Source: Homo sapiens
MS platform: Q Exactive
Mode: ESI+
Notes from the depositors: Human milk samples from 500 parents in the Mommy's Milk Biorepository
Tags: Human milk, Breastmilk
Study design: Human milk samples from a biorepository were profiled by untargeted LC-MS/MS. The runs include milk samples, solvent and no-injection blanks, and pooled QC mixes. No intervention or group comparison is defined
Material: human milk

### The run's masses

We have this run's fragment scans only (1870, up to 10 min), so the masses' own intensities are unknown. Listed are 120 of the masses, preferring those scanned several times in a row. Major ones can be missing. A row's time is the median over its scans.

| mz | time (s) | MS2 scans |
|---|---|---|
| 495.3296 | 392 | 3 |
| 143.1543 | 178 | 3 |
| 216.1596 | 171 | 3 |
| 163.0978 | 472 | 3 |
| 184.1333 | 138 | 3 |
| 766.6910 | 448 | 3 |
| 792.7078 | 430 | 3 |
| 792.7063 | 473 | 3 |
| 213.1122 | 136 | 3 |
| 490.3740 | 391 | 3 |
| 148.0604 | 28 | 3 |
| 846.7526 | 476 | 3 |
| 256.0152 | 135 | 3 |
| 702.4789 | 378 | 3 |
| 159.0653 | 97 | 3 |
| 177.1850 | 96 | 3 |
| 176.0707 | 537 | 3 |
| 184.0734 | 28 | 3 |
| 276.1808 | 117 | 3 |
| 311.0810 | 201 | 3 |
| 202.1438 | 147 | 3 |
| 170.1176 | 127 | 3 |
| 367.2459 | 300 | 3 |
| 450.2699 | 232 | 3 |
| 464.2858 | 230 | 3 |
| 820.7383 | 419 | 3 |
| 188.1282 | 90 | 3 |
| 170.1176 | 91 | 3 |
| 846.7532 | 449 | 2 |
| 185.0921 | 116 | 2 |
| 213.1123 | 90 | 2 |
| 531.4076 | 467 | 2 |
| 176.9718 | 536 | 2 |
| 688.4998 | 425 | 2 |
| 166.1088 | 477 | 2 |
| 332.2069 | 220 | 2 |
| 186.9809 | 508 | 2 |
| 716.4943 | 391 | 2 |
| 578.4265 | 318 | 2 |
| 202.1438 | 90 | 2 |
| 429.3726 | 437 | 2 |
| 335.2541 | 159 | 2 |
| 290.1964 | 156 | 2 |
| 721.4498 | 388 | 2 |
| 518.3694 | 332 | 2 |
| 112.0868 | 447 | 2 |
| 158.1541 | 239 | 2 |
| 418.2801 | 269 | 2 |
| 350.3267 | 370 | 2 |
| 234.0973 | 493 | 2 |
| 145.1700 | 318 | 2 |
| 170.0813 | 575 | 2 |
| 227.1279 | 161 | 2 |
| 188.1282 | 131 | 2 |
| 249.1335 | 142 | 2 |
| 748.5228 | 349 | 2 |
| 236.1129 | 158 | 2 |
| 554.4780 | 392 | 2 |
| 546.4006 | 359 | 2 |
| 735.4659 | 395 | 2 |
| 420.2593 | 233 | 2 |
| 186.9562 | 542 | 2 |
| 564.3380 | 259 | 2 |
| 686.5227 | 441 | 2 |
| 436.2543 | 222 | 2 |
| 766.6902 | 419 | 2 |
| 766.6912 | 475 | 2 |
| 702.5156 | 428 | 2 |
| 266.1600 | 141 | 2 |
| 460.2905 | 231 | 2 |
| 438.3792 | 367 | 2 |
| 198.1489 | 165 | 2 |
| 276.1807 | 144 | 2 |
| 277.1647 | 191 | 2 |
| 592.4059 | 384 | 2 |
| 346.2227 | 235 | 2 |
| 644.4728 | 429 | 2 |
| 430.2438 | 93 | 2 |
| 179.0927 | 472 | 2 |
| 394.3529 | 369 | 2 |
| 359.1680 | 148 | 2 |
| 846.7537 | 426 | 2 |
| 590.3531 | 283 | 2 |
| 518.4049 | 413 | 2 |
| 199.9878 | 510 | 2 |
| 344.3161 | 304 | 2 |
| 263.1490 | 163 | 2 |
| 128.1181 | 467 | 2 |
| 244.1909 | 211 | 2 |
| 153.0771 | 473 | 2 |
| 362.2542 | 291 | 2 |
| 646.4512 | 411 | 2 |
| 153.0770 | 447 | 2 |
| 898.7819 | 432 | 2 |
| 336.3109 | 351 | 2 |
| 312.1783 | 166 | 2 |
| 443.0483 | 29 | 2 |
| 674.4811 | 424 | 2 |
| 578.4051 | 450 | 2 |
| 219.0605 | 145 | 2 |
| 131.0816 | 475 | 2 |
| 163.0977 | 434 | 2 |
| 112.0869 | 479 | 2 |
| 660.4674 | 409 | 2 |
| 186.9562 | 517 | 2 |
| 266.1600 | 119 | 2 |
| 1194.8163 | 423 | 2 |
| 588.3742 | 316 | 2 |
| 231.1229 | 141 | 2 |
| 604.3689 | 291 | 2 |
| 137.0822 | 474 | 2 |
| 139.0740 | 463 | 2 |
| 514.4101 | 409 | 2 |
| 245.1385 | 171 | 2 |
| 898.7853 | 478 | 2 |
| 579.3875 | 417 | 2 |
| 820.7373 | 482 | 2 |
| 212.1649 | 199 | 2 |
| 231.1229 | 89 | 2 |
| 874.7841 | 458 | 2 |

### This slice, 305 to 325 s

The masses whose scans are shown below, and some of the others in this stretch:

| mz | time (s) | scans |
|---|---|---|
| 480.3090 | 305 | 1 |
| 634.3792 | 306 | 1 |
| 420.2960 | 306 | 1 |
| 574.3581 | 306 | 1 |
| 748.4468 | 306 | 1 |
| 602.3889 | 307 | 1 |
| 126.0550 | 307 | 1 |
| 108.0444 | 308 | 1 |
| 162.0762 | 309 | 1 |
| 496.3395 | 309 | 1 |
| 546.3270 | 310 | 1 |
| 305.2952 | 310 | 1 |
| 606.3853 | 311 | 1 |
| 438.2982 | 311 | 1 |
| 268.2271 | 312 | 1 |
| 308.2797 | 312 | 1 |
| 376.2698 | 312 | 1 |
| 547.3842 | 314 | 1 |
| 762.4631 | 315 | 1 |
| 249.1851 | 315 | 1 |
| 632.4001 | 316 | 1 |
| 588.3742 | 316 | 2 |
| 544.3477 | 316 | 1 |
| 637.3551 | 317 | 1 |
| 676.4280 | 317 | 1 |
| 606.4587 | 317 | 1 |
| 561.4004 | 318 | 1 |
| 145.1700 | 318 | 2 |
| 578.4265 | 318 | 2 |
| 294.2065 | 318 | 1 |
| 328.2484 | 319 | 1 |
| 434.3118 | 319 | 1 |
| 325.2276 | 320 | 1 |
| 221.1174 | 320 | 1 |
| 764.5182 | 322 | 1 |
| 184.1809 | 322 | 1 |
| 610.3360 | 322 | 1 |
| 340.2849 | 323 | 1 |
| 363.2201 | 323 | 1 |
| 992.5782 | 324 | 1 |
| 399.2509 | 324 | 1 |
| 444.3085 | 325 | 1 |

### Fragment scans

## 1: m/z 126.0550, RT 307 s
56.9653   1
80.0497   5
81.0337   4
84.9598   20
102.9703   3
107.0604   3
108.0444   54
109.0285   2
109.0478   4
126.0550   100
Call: Likely formula C6H7NO2 ([M+H]+, ion C6H8NO2+). Confidence 0.96.
Assigned peaks:
80.0497: C5H6N+
81.0337: C5H5O+
108.0444: C6H6NO+
126.0550: precursor
Candidates for C6H7NO2 [M+H]+, with the chance of each:
11% 4-aminobenzene-1,3-diol, Nc1ccc(O)cc1O
11% 4-Aminocatechol, Nc1ccc(O)c(O)c1
7% 3-aminobenzene-1,2-diol, Nc1cccc(O)c1O
5% 2-aminobenzene-1,3-diol, Nc1c(O)cccc1O
4% aminohydroquinone, Nc1cc(O)ccc1O
62% something else

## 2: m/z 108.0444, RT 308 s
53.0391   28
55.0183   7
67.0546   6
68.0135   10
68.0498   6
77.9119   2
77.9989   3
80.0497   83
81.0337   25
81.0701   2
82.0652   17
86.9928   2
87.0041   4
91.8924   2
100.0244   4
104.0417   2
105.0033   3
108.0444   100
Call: Composition C6H6NO+; not identified further. Confidence 0.99.
Assigned peaks:
53.0391: C4H5+
55.0183: C3H3O+
68.0135: C3H2NO+
80.0497: C5H6N+
81.0337: C5H5O+
108.0444: precursor
Candidates, with the chance of each:
9% 3-amino-4-hydroxycyclohexa-2,5-dien-1-one, NC1=CC(=O)C=CC1O as [M+H-H2O]+
5% Pyridine-3-carbaldehyde, O=Cc1cccnc1 as [M+H]+
86% something else

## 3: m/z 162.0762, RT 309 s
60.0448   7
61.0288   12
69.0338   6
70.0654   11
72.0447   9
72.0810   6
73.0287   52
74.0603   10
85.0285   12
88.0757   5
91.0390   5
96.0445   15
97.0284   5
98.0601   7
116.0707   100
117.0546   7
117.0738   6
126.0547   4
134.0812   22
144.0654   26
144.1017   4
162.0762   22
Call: Composition C6H12NO4+; not identified further. Confidence 1.00.
Assigned peaks:
60.0448: C2H6NO+
61.0288: C2H5O2+
69.0338: C4H5O+
70.0654: C4H8N+
72.0447: C3H6NO+
72.0810: C4H10N+
73.0287: C3H5O2+
74.0603: C3H8NO+
85.0285: C4H5O2+
88.0757: C4H10NO+
91.0390: C3H7O3+
96.0445: C5H6NO+
97.0284: C5H5O2+
98.0601: C5H8NO+
116.0707: C5H10NO2+
117.0546: C5H9O3+
134.0812: C5H12NO3+
144.0654: C6H10NO3+
162.0762: precursor

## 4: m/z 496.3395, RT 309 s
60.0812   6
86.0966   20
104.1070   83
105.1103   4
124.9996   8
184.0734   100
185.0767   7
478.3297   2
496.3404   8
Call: Fragments are those of a lysophosphatidylcholine. Mass fits LPC 16:0, C24H50NO7P, as [M+H]+.
Assigned peaks:
60.0812: C3H10N+
86.0966: C5H12N+
104.1070: C5H14NO+
124.9996: C2H6O4P+
184.0734: C5H15NO4P+
496.3404: precursor

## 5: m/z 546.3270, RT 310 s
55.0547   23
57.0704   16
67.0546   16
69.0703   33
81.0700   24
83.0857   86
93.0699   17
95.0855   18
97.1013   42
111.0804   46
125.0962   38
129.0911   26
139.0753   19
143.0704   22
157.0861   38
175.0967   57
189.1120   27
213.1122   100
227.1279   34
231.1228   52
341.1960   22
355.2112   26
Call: Best ion formula, uncertain: C27H48NO10+. Confidence 0.84.
Assigned peaks:
55.0547: C4H7+
57.0704: C4H9+
67.0546: C5H7+
69.0703: C5H9+
81.0700: C6H9+
83.0857: C6H11+
93.0699: C7H9+
95.0855: C7H11+
97.1013: C7H13+
111.0804: C7H11O+
125.0962: C8H13O+
129.0911: C7H13O2+
139.0753: C8H11O2+
143.0704: C7H11O3+
157.0861: C8H13O3+
175.0967: C8H15O4+
189.1120: C9H17O4+
213.1122: C11H17O4+
227.1279: C12H19O4+
231.1228: C11H19O5+
341.1960: C18H29O6+
355.2112: C19H31O6+

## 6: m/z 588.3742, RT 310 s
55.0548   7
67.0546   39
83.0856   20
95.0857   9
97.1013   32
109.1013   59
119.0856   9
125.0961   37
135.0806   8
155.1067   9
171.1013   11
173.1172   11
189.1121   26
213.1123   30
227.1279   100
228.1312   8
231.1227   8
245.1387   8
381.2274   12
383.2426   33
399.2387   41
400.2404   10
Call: Best ion formula, uncertain: C30H54NO10+.
Assigned peaks:
55.0548: C4H7+
67.0546: C5H7+
83.0856: C6H11+
95.0857: C7H11+
97.1013: C7H13+
109.1013: C8H13+
119.0856: C9H11+
125.0961: C8H13O+
135.0806: C9H11O+
155.1067: C9H15O2+
171.1013: C9H15O3+
173.1172: C9H17O3+
189.1121: C9H17O4+
213.1123: C11H17O4+
227.1279: C12H19O4+
231.1227: C11H19O5+
245.1387: C12H21O5+
381.2274: C21H33O6+
383.2426: C21H35O6+
399.2387: C21H35O7+

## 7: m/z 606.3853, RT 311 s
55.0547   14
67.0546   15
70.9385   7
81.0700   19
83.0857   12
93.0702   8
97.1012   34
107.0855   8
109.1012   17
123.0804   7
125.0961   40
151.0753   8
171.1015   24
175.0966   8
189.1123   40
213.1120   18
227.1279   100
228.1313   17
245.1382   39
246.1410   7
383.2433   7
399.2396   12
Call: Best ion formula, uncertain: C30H56NO11+. This ion alone may not settle the call. Confidence 0.83.
Assigned peaks:
55.0547: C4H7+
67.0546: C5H7+
81.0700: C6H9+
83.0857: C6H11+
93.0702: C7H9+
97.1012: C7H13+
107.0855: C8H11+
109.1012: C8H13+
123.0804: C8H11O+
125.0961: C8H13O+
151.0753: C9H11O2+
171.1015: C9H15O3+
175.0966: C8H15O4+
189.1123: C9H17O4+
213.1120: C11H17O4+
227.1279: C12H19O4+
245.1382: C12H21O5+
383.2433: C21H35O6+

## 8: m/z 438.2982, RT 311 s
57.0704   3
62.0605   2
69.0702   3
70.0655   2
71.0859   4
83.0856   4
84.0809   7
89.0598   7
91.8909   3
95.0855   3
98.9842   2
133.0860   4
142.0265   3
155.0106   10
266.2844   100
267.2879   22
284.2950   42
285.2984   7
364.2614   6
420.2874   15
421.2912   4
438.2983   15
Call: Level 3: C21H44NO6P | [M+H]+ | LPE O-16:1 or isomer. Double-bond position and branching are not determined.
Assigned peaks:
83.0856: C6H11+
84.0809: C5H10N+
95.0855: C7H11+
98.9842: H4O4P+
142.0265: C2H9NO4P+
155.0106: C3H8O5P+
266.2844: C18H36N+
284.2950: C18H38NO+
364.2614: C18H39NO4P+
420.2874: C21H43NO5P+
438.2983: precursor

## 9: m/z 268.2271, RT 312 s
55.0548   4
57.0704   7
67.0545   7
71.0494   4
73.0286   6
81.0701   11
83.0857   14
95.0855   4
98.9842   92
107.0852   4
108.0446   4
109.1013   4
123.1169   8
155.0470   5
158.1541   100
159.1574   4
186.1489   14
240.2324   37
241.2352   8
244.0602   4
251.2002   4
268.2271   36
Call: Composition C16H30NO2+; not identified further. Confidence 0.95.
Assigned peaks:
57.0704: C4H9+
67.0545: C5H7+
73.0286: C3H5O2+
81.0701: C6H9+
83.0857: C6H11+
123.1169: C9H15+
158.1541: C9H20NO+
186.1489: C10H20NO2+
240.2324: C15H30NO+
268.2271: precursor

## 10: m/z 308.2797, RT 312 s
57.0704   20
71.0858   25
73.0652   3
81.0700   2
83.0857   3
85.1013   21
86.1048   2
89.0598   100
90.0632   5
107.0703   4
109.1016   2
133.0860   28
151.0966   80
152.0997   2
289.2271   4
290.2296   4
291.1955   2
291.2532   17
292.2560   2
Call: Likely formula C16H34O4 ([M+NH4]+, ion C16H38NO4+). Confidence 0.97. Class: Organooxygen compounds.
Assigned peaks:
57.0704: C4H9+
71.0858: C5H11+
85.1013: C6H13+
107.0703: C4H11O3+
151.0966: C6H15O4+
291.2532: C16H35O4+
Candidates for C16H34O4 [M+NH4]+, with the chance of each:
49% 2-[2-(2-decoxyethoxy)ethoxy]ethanol, CCCCCCCCCCOCCOCCOCCO
14% 2-[2-[2-(8-methylnonoxy)ethoxy]ethoxy]ethanol, CC(C)CCCCCCCOCCOCCOCCO
6% 2-[2-[2-(3-methylnonoxy)ethoxy]ethoxy]ethanol, CCCCCCC(C)CCOCCOCCOCCO
4% 2-[2-[2-(7-methylnonoxy)ethoxy]ethoxy]ethanol, CCC(C)CCCCCCOCCOCCOCCO
27% something else

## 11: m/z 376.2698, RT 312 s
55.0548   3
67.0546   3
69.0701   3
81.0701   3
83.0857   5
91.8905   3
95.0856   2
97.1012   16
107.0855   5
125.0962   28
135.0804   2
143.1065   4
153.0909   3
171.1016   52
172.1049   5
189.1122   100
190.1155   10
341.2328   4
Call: Likely formula C19H34O6 ([M+NH4]+, ion C19H38NO6+). Confidence 0.98.
Assigned peaks:
83.0857: C6H11+
97.1012: C7H13+
107.0855: C8H11+
125.0962: C8H13O+
143.1065: C8H15O2+
171.1016: C9H15O3+
189.1122: C9H17O4+
341.2328: C19H33O5+

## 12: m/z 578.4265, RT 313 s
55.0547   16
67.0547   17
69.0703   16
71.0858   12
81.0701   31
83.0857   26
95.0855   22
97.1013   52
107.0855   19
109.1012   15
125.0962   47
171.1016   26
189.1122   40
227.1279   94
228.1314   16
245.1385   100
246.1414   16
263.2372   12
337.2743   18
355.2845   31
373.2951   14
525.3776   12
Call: Likely formula C30H56O9 ([M+NH4]+, ion C30H60NO9+). Confidence 0.99. Class: Fatty Acyls.
Assigned peaks:
55.0547: C4H7+
67.0547: C5H7+
69.0703: C5H9+
71.0858: C5H11+
81.0701: C6H9+
83.0857: C6H11+
95.0855: C7H11+
97.1013: C7H13+
107.0855: C8H11+
109.1012: C8H13+
125.0962: C8H13O+
171.1016: C9H15O3+
189.1122: C9H17O4+
227.1279: C12H19O4+
245.1385: C12H21O5+
263.2372: C18H31O+
355.2845: C21H39O4+
373.2951: C21H41O5+
525.3776: C30H53O7+

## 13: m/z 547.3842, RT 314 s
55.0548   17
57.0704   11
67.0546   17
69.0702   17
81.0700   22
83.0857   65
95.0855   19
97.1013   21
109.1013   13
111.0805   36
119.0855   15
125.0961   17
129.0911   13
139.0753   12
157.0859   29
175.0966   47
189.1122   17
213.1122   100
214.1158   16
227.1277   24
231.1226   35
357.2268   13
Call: Candidate ion formulas, none certain: C29H55O9+ 0.83. Top candidate: [M+H]+ of C29H54O9. Under C29H55O9+: assigned product ions: 357.2268 C19H33O6+, 231.1226 C11H19O5+, 227.1277 C12H19O4+, 213.1122 C11H17O4+, 189.1122 C9H17O4+, 175.0966 C8H15O4+, 157.0859 C8H13O3+, 139.0753 C8H11O2+, 129.0911 C7H13O2+, 125.0961 C8H13O+, 119.0855 C9H11+, 111.0805 C7H11O+, 109.1013 C8H13+, 97.1013 C7H13+, 95.0855 C7H11+, 83.0857 C6H11+, 81.0700 C6H9+, 69.0702 C5H9+, 67.0546 C5H7+, 57.0704 C4H9+, 55.0548 C4H7+. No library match.

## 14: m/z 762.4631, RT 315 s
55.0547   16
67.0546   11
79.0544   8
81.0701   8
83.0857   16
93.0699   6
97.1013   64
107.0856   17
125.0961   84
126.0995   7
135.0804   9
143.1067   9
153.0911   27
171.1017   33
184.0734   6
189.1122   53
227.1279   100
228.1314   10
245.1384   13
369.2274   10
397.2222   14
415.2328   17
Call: By mass alone: 171.1017 C9H15O3+, 153.0911 C9H13O2+, 143.1067 C8H15O2+, 135.0804 C9H11O+, 125.0961 C8H13O+, 107.0856 C8H11+, 97.1013 C7H13+, 93.0699 C7H9+, 83.0857 C6H11+, 81.0701 C6H9+, 79.0544 C6H7+, 67.0546 C5H7+, 55.0547 C4H7+. No confident formula. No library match.

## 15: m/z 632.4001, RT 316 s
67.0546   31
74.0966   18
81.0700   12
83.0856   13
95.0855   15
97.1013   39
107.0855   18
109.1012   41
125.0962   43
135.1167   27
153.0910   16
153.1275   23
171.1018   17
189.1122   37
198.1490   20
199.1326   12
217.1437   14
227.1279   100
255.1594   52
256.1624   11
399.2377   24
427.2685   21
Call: Best ion formula, uncertain: C32H58NO11+. Confidence 0.58.
Assigned peaks:
67.0546: C5H7+
74.0966: C4H12N+
81.0700: C6H9+
83.0856: C6H11+
95.0855: C7H11+
97.1013: C7H13+
107.0855: C8H11+
109.1012: C8H13+
125.0962: C8H13O+
135.1167: C10H15+
153.0910: C9H13O2+
153.1275: C10H17O+
171.1018: C9H15O3+
189.1122: C9H17O4+
198.1490: C11H20NO2+
199.1326: C11H19O3+
217.1437: C11H21O4+
227.1279: C12H19O4+
255.1594: C14H23O4+
399.2377: C21H35O7+
427.2685: C23H39O7+
Candidates for C32H57NO11 [M+H]+, with the chance of each:
13% COC(CCCCCCCC(=O)O)CC1OC2C(NC(=O)C(O)C3(OC)CC(C)C(C)C(C)O3)OCOC2C(OC)C1(C)C
87% something else

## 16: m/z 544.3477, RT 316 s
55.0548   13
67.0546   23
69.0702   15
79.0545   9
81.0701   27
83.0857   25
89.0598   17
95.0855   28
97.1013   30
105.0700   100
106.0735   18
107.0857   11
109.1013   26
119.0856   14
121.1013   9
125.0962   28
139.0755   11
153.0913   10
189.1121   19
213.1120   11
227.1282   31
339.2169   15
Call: Best ion formula, uncertain: C28H50NO9+. Confidence 0.83.
Assigned peaks:
55.0548: C4H7+
67.0546: C5H7+
69.0702: C5H9+
79.0545: C6H7+
81.0701: C6H9+
83.0857: C6H11+
89.0598: C4H9O2+
95.0855: C7H11+
97.1013: C7H13+
105.0700: C8H9+
107.0857: C8H11+
109.1013: C8H13+
119.0856: C9H11+
121.1013: C9H13+
125.0962: C8H13O+
139.0755: C8H11O2+
153.0913: C9H13O2+
189.1121: C9H17O4+
213.1120: C11H17O4+
227.1282: C12H19O4+
339.2169: C19H31O5+

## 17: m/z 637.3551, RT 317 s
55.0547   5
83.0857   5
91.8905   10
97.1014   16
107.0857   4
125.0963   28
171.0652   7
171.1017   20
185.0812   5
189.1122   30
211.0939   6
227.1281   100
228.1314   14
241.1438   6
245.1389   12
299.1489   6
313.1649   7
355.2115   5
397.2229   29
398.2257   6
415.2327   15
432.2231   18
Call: By mass alone: 171.1017 C9H15O3+, 171.0652 C8H11O4+, 125.0963 C8H13O+, 97.1014 C7H13+, 83.0857 C6H11+. No confident formula. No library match.

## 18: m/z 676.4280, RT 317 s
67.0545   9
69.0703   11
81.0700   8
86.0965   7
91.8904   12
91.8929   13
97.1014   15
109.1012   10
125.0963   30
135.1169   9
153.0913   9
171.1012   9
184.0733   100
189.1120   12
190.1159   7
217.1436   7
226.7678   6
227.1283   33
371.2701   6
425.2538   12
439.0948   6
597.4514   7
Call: By mass alone: 153.0913 C9H13O2+, 135.1169 C10H15+, 125.0963 C8H13O+, 109.1012 C8H13+, 97.1014 C7H13+, 86.0965 C5H12N+, 81.0700 C6H9+, 69.0703 C5H9+, 67.0545 C5H7+. No confident formula. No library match.

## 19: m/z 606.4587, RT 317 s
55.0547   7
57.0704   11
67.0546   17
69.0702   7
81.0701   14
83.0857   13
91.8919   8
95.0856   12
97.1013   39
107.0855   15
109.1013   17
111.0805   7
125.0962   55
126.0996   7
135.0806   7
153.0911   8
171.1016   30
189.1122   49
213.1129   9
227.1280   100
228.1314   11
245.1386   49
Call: Candidate ion formulas, none certain: C32H64NO9+ 0.54. Top candidate: [M+NH4]+ of C32H60O9. Under C32H64NO9+: assigned ions: 245.1386 C12H21O5+, 227.1280 C12H19O4+, 213.1129 C11H17O4+, 189.1122 C9H17O4+, 171.1016 C9H15O3+, 153.0911 C9H13O2+, 135.0806 C9H11O+, 125.0962 C8H13O+, 111.0805 C7H11O+, 109.1013 C8H13+, 107.0855 C8H11+, 97.1013 C7H13+, 95.0856 C7H11+, 83.0857 C6H11+, 81.0701 C6H9+, 69.0702 C5H9+, 67.0546 C5H7+, 57.0704 C4H9+, 55.0547 C4H7+. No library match.

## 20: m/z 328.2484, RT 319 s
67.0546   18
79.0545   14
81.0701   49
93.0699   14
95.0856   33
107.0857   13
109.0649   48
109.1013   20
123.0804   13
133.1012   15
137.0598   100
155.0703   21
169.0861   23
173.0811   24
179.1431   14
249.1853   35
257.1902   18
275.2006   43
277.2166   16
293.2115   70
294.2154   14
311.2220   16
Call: Composition C18H34NO4+; not identified further. Confidence 1.00.
Assigned peaks:
67.0546: C5H7+
79.0545: C6H7+
81.0701: C6H9+
93.0699: C7H9+
95.0856: C7H11+
107.0857: C8H11+
109.0649: C7H9O+
109.1013: C8H13+
123.0804: C8H11O+
133.1012: C10H13+
137.0598: C8H9O2+
155.0703: C8H11O3+
169.0861: C9H13O3+
173.0811: C8H13O4+
179.1431: C12H19O+
249.1853: C16H25O2+
257.1902: C18H25O+
275.2006: C18H27O2+
293.2115: C18H29O3+
311.2220: C18H31O4+

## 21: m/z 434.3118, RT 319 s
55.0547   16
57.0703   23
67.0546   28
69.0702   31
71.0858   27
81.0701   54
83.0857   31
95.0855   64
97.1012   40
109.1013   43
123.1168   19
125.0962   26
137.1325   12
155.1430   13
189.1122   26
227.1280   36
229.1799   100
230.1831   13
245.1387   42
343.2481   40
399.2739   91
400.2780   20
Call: Best ion formula, uncertain: C22H44NO7+.
Assigned peaks:
55.0547: C4H7+
57.0703: C4H9+
67.0546: C5H7+
69.0702: C5H9+
71.0858: C5H11+
81.0701: C6H9+
83.0857: C6H11+
95.0855: C7H11+
97.1012: C7H13+
109.1013: C8H13+
123.1168: C9H15+
125.0962: C8H13O+
137.1325: C10H17+
155.1430: C10H19O+
189.1122: C9H17O4+
227.1280: C12H19O4+
229.1799: C13H25O3+
245.1387: C12H21O5+
343.2481: C19H35O5+
399.2739: C22H39O6+

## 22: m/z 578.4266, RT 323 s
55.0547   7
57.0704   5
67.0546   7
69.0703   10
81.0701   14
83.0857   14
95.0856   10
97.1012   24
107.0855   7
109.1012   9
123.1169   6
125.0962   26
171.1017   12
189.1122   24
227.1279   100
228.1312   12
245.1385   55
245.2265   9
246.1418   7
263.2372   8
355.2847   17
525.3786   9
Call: Likely formula C30H56O9 ([M+NH4]+, ion C30H60NO9+). Confidence 1.00.
Assigned peaks:
55.0547: C4H7+
57.0704: C4H9+
67.0546: C5H7+
69.0703: C5H9+
81.0701: C6H9+
83.0857: C6H11+
95.0856: C7H11+
97.1012: C7H13+
107.0855: C8H11+
109.1012: C8H13+
123.1169: C9H15+
125.0962: C8H13O+
171.1017: C9H15O3+
189.1122: C9H17O4+
227.1279: C12H19O4+
245.1385: C12H21O5+
245.2265: C18H29+
263.2372: C18H31O+
355.2847: C21H39O4+
525.3786: C30H53O7+

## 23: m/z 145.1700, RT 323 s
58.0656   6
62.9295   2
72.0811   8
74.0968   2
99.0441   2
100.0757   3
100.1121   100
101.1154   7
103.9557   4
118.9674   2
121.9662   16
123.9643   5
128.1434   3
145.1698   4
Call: Likely formula C8H20N2 ([M+H]+, ion C8H21N2+). Confidence 0.91. Class: Organonitrogen compounds.
Assigned peaks:
58.0656: C3H8N+
72.0811: C4H10N+
100.1121: C6H14N+
145.1698: precursor
Candidates for C8H20N2 [M+H]+, with the chance of each:
32% N,N'-diethylbutane-1,4-diamine, CCNCCCCNCC
68% something else

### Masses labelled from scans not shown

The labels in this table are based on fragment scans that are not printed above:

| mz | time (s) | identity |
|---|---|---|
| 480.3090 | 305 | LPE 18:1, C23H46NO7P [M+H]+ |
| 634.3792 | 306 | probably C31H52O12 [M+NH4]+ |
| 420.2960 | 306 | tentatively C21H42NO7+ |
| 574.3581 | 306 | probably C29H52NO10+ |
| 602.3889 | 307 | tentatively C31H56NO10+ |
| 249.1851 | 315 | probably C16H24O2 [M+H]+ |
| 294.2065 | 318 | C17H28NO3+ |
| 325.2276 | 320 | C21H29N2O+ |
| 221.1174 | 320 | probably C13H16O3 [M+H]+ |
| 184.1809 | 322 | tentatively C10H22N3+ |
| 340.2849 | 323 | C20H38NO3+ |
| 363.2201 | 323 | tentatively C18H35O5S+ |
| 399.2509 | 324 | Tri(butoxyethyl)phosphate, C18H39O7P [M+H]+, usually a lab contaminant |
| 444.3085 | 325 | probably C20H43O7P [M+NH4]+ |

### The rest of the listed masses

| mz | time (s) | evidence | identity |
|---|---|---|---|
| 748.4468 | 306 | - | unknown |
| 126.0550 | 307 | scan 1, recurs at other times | probably C6H7NO2 [M+H]+ (perhaps background, or a peak's tail) |
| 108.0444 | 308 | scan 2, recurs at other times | C6H6NO+ (perhaps background, or a peak's tail) |
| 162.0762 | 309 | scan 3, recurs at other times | C6H12NO4+ (perhaps background, or a peak's tail) |
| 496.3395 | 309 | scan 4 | LPC 16:0, C24H50NO7P [M+H]+ |
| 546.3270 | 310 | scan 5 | tentatively C27H48NO10+ |
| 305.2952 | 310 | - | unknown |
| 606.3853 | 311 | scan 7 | tentatively C30H56NO11+ |
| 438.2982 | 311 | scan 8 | tentatively LPE O-16:1 or an isomer, C21H44NO6P [M+H]+ |
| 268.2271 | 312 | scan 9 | C16H30NO2+ |
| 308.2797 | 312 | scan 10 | probably C16H34O4 [M+NH4]+ |
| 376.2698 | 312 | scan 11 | probably C19H34O6 [M+NH4]+ |
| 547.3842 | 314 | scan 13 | unknown |
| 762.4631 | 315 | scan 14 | unknown |
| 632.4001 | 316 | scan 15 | tentatively C32H58NO11+ |
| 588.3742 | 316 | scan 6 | tentatively C30H54NO10+ |
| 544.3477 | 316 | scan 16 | tentatively C28H50NO9+ |
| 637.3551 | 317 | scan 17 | unknown |
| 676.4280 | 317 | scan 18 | unknown |
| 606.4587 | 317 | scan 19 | unknown |
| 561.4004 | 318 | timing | probably [M+H]+ of the molecule that gives 578.4265 (C30H56O9) |
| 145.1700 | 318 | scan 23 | probably C8H20N2 [M+H]+ |
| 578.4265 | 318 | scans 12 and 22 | probably C30H56O9 [M+NH4]+ |
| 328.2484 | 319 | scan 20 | C18H34NO4+ |
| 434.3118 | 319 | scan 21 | tentatively C22H44NO7+ |
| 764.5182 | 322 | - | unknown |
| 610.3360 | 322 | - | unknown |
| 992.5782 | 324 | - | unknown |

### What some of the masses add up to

- At 318 s, 2 masses probably come from one molecule, C30H56O9: 578.4265 [M+NH4]+ and 561.4004 [M+H]+.